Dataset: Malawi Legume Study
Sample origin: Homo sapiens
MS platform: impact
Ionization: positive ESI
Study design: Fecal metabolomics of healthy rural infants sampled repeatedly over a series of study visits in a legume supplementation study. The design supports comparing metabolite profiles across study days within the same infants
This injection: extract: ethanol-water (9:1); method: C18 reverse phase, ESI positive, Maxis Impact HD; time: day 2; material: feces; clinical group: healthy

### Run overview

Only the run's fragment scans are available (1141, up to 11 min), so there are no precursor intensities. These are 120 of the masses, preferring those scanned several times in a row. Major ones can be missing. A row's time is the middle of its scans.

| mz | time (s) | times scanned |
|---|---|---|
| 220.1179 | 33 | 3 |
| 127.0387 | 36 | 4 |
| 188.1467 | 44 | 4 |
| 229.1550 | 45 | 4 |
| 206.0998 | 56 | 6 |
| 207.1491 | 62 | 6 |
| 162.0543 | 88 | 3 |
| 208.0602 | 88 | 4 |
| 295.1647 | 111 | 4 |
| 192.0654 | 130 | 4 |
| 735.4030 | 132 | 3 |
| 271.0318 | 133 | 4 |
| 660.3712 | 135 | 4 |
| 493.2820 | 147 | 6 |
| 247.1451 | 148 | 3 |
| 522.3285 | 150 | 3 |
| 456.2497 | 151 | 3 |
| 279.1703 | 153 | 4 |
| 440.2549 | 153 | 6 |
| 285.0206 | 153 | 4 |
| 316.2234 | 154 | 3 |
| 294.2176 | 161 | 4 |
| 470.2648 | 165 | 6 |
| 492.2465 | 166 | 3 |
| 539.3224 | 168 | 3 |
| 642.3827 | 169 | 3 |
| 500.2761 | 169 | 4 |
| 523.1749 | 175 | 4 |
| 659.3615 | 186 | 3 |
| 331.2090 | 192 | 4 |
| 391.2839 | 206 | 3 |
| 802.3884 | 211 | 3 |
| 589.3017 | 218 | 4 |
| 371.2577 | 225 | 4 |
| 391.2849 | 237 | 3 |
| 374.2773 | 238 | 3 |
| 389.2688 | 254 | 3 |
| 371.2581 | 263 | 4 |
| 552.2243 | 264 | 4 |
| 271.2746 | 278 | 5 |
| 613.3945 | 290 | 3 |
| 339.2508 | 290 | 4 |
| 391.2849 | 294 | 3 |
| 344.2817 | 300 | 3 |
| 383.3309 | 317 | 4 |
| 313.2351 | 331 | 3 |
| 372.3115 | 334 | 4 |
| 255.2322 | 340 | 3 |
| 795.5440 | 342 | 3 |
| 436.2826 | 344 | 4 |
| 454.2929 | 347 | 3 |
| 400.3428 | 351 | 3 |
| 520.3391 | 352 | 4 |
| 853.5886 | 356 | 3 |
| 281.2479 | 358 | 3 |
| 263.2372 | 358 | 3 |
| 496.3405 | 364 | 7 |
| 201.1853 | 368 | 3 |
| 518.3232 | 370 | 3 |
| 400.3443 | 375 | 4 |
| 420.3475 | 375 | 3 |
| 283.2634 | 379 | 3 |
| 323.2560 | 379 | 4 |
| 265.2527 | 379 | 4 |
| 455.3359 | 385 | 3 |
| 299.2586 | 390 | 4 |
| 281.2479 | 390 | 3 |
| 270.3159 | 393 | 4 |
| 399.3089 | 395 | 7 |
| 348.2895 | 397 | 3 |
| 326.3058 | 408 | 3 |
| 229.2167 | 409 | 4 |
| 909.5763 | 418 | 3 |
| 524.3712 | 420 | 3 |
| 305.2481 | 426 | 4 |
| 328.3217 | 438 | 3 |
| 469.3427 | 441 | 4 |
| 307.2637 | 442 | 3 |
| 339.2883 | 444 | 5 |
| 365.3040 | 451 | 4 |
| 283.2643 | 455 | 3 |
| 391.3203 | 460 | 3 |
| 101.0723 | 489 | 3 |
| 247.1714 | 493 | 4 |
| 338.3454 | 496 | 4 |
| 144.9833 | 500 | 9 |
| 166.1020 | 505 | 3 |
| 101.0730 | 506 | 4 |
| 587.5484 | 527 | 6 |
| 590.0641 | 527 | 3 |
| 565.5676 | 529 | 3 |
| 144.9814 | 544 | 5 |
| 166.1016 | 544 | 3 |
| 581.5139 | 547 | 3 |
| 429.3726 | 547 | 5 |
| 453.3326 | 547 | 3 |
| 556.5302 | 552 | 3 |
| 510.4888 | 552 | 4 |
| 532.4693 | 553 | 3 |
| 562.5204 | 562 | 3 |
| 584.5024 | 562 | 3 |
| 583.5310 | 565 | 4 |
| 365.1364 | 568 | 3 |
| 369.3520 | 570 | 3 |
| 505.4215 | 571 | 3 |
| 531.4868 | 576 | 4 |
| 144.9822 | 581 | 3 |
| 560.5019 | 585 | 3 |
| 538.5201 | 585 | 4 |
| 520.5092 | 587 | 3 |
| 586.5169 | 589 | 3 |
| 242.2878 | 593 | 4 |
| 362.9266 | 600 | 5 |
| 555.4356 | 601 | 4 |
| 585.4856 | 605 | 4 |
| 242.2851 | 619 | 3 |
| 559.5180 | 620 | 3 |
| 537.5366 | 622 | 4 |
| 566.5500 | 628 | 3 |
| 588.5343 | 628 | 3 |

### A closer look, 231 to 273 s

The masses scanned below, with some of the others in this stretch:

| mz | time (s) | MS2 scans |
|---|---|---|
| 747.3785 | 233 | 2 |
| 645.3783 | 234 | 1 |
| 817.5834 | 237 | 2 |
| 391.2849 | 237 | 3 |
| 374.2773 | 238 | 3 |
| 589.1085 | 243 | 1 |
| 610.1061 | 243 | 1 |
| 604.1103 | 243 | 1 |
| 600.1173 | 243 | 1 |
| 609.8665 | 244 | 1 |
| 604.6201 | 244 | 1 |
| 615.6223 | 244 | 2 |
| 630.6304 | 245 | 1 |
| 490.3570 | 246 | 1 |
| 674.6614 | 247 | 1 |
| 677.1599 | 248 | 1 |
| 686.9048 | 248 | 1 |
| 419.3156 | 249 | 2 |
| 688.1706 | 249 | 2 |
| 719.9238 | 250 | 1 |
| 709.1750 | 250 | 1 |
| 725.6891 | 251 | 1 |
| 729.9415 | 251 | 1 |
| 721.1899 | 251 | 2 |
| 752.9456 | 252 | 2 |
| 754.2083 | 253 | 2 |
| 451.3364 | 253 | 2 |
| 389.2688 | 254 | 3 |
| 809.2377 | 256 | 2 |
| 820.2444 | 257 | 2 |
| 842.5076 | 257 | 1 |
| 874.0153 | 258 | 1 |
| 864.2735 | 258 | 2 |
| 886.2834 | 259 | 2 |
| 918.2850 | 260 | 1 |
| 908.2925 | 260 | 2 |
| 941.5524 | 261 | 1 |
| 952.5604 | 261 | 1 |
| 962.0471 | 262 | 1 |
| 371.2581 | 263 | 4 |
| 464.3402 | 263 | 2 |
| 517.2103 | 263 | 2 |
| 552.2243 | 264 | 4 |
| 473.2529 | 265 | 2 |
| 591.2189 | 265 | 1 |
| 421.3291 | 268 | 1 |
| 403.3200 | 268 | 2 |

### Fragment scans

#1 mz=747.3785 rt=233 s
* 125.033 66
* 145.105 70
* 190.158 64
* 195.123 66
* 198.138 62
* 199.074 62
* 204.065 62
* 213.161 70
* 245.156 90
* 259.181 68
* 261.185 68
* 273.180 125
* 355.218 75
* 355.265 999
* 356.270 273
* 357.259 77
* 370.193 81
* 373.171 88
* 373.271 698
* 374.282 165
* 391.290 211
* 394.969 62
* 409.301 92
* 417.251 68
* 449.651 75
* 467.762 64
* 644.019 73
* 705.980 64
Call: C36H59O16+; most likely C36H58O16 as [M+H]+. No structure assigned.

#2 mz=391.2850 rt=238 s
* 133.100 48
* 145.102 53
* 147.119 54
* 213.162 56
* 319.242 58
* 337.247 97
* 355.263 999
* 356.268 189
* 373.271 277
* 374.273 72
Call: Neutral losses: 2 H2O to 355.263. The ion is C24H39O4+. Estimated probability 0.98. Likely class: Steroids and steroid derivatives. This scan alone may not settle the call.

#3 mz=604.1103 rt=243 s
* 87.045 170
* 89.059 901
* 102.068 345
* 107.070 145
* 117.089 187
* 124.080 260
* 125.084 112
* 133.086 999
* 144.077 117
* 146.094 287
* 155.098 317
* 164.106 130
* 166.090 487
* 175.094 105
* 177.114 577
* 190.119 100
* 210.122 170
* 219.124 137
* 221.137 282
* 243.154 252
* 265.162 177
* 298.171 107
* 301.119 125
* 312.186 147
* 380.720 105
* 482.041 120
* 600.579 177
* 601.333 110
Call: By mass alone: 107.070 C4H11O3+, 89.059 C4H9O2+. Often a marker: 89.059 (polyethylene glycol unit); isomers are possible. No formula scored well. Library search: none.

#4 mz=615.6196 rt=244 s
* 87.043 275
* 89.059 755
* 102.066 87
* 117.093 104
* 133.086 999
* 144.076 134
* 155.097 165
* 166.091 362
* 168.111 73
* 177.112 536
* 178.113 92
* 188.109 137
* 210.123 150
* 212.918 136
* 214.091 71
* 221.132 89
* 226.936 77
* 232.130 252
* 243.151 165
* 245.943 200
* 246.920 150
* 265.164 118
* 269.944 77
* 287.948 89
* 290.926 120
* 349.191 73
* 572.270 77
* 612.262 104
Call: By mass alone: 144.076 C5H10N3O2+, 89.059 C4H9O2+, 87.043 C4H7O2+. Often a marker: 89.059 (polyethylene glycol unit); isomers are possible. No formula scored well. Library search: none.

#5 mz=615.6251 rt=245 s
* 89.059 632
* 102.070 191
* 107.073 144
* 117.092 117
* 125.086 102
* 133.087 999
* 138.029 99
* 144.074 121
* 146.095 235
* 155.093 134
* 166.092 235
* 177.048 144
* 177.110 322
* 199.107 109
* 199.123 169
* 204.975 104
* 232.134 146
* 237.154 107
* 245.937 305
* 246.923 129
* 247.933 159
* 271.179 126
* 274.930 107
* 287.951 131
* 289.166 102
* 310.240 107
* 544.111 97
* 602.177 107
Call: By mass alone: 133.087 C6H13O3+, 117.092 C6H13O2+, 89.059 C4H9O2+. Often a marker: 133.087 (polyethylene glycol unit), 89.059 (polyethylene glycol unit); isomers are possible. No formula scored well. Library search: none.

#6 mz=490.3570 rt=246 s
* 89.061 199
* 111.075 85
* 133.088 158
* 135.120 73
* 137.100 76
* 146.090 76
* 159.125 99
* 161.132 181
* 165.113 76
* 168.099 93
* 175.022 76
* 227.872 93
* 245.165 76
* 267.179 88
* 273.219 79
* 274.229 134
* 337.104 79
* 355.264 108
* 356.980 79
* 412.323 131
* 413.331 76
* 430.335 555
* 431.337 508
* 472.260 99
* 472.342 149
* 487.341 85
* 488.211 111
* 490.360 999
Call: Neutral losses: C2H4O2 to 430.335. By mass alone: 161.132 C12H17+, 89.061 C4H9O2+. Often a marker: 89.061 (polyethylene glycol unit); isomers are possible. No formula scored well. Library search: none.

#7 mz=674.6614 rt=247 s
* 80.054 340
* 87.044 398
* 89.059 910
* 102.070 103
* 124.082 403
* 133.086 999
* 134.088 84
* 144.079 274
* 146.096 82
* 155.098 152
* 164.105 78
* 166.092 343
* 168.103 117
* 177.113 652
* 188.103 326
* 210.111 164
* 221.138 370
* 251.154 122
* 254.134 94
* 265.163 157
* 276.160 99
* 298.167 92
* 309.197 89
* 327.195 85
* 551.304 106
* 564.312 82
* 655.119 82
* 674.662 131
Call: By mass alone: 89.059 C4H9O2+, 87.044 C4H7O2+. Often a marker: 89.059 (polyethylene glycol unit); isomers are possible. No formula scored well. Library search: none.

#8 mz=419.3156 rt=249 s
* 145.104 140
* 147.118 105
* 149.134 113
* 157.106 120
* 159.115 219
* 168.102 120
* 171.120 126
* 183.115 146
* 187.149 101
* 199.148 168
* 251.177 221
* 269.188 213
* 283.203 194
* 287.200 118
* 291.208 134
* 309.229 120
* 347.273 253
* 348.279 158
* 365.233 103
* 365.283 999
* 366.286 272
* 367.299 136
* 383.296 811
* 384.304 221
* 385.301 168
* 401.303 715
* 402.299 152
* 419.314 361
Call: Neutral losses: H2O to 401.303, 2 H2O to 383.296, 3 H2O to 365.283. Ion formula probably C26H43O4+. Estimated probability 0.89.

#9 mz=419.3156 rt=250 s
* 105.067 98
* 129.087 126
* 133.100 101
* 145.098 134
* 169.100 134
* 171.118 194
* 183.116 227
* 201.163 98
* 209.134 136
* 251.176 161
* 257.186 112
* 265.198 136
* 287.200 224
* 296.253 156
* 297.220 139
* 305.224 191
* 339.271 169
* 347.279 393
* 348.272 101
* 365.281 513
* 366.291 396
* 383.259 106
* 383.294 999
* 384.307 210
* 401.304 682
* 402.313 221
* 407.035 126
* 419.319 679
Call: The ion is C26H43O4+. Estimated probability 0.96.
Possible structures for C26H42O4 [M+H]+ (probability): CC(C=CC(C)C1CC(O)C2=C3CC(O)C4CC(O)CCC4(C)C3CCC21C)CO (18%) | CCC1C(=O)C2C3CCC(C(C)CCC(=O)O)C3(C)CCC2C2(C)CCC(O)CC12 (5%) | not listed (77%)

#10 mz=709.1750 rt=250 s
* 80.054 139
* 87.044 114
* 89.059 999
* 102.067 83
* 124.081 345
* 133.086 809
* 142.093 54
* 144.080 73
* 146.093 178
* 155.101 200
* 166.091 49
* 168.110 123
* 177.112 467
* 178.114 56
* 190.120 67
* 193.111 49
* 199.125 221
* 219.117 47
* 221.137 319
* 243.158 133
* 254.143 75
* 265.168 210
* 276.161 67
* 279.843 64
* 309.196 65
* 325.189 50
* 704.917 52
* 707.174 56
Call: By mass alone: 89.059 C4H9O2+, 87.044 C4H7O2+. Often a marker: 89.059 (polyethylene glycol unit); isomers are possible. No formula scored well. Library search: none.

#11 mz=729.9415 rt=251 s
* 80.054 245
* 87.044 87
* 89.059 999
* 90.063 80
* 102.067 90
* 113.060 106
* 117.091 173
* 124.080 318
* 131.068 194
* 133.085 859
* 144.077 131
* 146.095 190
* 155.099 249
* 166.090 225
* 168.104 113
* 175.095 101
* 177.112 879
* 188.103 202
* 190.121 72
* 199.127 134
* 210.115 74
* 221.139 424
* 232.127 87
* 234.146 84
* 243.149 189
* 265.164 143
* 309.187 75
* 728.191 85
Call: By mass alone: 89.059 C4H9O2+, 87.044 C4H7O2+. Often a marker: 89.059 (polyethylene glycol unit); isomers are possible. No formula scored well. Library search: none.

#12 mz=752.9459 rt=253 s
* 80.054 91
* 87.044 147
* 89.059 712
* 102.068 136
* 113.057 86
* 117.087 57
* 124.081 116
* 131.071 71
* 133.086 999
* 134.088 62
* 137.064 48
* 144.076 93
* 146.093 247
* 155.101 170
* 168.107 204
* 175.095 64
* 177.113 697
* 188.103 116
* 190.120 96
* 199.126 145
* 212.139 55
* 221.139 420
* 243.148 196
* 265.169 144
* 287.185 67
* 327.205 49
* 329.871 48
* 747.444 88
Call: By mass alone: 144.076 C5H10N3O2+, 89.059 C4H9O2+, 87.044 C4H7O2+. Often a marker: 89.059 (polyethylene glycol unit); isomers are possible. No formula scored well. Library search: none.

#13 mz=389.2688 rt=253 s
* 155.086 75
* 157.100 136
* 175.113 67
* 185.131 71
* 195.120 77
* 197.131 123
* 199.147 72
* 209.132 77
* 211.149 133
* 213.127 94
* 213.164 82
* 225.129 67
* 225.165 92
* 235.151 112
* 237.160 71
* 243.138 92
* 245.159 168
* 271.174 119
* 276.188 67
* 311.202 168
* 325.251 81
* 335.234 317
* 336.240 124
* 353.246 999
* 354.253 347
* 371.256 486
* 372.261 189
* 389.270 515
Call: Neutral losses: 2 H2O to 353.246. [M+H-H2O]+ of C24H38O5; best candidate, uncertain: 7-Ketodeoxycholic acid, CC(CCC(=O)O)C1CCC2C3C(=O)CC4CC(O)CCC4(C)C3CC(O)C12C. Estimated probability 0.69. Likely class: Steroids and steroid derivatives.
Possible structures (probability): 7-Ketodeoxycholic acid, CC(CCC(=O)O)C1CCC2C3C(=O)CC4CC(O)CCC4(C)C3CC(O)C12C as [M+H-H2O]+ (69%) | CC(CCC(=O)O)C1CCC2C3=CCC4CC(O)CCC4(C)C3=CC(O)C21C as [M+H]+ (4%) | not listed (27%)

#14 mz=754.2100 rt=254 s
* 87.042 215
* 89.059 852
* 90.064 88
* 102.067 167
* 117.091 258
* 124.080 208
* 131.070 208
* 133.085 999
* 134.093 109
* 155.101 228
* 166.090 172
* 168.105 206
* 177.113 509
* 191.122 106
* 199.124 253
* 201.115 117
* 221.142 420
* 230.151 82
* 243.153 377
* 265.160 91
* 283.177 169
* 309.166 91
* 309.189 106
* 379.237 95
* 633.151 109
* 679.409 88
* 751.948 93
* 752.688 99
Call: By mass alone: 89.059 C4H9O2+. Often a marker: 89.059 (polyethylene glycol unit); isomers are possible. No formula scored well. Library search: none.

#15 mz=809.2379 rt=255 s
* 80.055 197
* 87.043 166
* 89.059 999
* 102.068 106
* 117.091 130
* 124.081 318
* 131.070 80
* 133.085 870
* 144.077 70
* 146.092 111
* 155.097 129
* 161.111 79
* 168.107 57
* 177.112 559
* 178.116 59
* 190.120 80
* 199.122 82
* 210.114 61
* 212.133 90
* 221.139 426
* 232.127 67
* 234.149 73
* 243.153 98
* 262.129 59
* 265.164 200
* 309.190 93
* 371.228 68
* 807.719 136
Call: By mass alone: 89.059 C4H9O2+, 87.043 C4H7O2+. Often a marker: 89.059 (polyethylene glycol unit); isomers are possible. No formula scored well. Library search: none.

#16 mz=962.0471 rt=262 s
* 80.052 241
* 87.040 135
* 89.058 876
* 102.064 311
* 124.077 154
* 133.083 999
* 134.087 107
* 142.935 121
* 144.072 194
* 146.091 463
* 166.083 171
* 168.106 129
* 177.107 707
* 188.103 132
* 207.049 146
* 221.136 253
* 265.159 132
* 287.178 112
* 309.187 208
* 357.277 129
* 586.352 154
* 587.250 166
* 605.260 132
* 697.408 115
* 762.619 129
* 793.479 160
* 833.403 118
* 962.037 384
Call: By mass alone: 146.091 C5H12N3O2+, 124.077 C7H10NO+. No formula scored well. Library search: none.

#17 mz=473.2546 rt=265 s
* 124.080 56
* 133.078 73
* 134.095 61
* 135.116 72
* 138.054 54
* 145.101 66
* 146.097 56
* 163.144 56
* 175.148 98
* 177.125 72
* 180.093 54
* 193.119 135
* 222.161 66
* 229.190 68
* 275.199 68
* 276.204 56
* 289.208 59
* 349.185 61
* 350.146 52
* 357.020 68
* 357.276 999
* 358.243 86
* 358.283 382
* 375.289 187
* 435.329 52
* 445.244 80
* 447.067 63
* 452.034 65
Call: C24H41O7S+; most likely C24H40O7S as [M+H]+. No structure assigned. Much of the strong signal is not assigned to this ion.

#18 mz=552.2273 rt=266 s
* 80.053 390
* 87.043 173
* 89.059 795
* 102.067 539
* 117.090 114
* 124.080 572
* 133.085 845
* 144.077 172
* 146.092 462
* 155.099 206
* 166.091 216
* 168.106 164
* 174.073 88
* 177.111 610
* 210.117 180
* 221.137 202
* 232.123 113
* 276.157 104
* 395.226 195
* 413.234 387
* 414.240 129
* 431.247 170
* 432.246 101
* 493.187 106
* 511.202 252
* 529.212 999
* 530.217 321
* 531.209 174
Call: By mass alone: 89.059 C4H9O2+, 87.043 C4H7O2+. Often a marker: 89.059 (polyethylene glycol unit); isomers are possible. No formula scored well. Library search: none.

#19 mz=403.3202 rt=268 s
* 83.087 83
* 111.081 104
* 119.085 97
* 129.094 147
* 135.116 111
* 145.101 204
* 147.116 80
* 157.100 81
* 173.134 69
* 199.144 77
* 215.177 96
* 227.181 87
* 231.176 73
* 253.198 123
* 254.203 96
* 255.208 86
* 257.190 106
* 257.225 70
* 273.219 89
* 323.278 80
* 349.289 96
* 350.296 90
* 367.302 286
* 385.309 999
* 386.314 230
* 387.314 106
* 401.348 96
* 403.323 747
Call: Neutral losses: H2O to 385.309. [M+H-2H2O]+ of C26H46O5; a weak lead is CC(CCC(O)CCO)C1CCC2C3C(O)CC4CC(O)CCC4(C)C3CC(O)C12C or something close to it. Estimated probability 0.63. Likely class: Steroids and steroid derivatives.

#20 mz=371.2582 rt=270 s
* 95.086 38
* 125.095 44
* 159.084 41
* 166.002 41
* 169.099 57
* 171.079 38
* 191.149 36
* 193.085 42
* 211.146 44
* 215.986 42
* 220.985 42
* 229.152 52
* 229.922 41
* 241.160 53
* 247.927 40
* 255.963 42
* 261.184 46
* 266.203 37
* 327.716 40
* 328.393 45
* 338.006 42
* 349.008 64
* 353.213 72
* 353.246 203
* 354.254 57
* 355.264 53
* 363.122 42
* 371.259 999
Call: Neutral losses: H2O to 353.246. The ion is C24H35O3+.

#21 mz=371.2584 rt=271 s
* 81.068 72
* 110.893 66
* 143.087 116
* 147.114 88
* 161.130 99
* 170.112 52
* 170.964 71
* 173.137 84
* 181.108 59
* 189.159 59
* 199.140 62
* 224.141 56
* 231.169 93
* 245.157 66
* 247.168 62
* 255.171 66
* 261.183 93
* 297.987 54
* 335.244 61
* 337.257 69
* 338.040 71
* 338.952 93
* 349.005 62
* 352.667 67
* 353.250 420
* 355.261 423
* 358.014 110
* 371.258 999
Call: The ion is C24H35O3+.

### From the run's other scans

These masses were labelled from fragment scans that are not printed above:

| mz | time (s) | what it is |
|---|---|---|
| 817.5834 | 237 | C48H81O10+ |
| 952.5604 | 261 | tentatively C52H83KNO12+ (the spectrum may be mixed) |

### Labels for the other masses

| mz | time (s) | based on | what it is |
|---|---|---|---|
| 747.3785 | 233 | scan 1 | probably C36H58O16 [M+H]+ |
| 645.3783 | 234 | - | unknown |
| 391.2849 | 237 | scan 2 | probably C24H39O4+ |
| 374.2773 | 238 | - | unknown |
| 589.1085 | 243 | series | likely an ethoxylated polymer, in a series 44.026 Da apart in neutral mass |
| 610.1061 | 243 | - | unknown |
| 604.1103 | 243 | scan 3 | unknown |
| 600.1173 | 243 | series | likely an ethoxylated polymer, in a series 44.026 Da apart in neutral mass |
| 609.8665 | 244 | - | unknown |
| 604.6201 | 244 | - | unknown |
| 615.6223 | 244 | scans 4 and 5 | unknown |
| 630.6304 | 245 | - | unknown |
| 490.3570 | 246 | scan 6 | unknown |
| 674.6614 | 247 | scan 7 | unknown |
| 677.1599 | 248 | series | likely an ethoxylated polymer, in a series 44.026 Da apart in neutral mass |
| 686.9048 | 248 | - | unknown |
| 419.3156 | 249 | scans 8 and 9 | tentatively C26H43O4+ |
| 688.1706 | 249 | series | likely an ethoxylated polymer, in a series 44.026 Da apart in neutral mass |
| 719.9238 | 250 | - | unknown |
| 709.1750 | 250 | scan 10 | unknown |
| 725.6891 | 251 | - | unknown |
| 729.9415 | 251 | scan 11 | unknown |
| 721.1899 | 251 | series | likely an ethoxylated polymer, in a series 44.026 Da apart in neutral mass |
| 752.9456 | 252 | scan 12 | unknown |
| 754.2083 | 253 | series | likely an ethoxylated polymer, in a series 44.026 Da apart in neutral mass |
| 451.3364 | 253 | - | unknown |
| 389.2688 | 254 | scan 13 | tentatively 7-Ketodeoxycholic acid, C24H38O5 [M+H-H2O]+ |
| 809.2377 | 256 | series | likely an ethoxylated polymer, in a series 44.026 Da apart in neutral mass |
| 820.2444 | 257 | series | likely an ethoxylated polymer, in a series 44.026 Da apart in neutral mass |
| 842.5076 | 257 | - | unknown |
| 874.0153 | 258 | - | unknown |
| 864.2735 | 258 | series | likely an ethoxylated polymer, in a series 44.026 Da apart in neutral mass |
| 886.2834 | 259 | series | likely an ethoxylated polymer, in a series 44.026 Da apart in neutral mass |
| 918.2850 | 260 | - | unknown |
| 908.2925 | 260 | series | likely an ethoxylated polymer, in a series 44.026 Da apart in neutral mass |
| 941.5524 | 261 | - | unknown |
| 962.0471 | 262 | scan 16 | unknown |
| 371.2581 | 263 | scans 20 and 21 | probably C24H35O3+ |
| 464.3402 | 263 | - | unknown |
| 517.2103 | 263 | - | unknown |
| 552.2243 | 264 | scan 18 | unknown |
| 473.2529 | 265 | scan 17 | probably C24H40O7S [M+H]+ (the spectrum may be mixed) |
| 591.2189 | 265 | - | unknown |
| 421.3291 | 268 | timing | probably [M+H-H2O]+ of the molecule that gives 403.3200 (C26H46O5) |
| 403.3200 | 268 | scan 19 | tentatively CC(CCC(O)CCO)C1CCC2C3C(O)CC4CC(O)CCC4(C)C3CC(O)C12C or an isomer, C26H46O5 [M+H-2H2O]+ |

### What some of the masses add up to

- At 268 s, 2 masses probably come from one molecule, tentatively CC(CCC(O)CCO)C1CCC2C3C(O)CC4CC(O)CCC4(C)C3CC(O)C12C or an isomer (C26H46O5): 403.3200 [M+H-2H2O]+ and 421.3291 [M+H-H2O]+.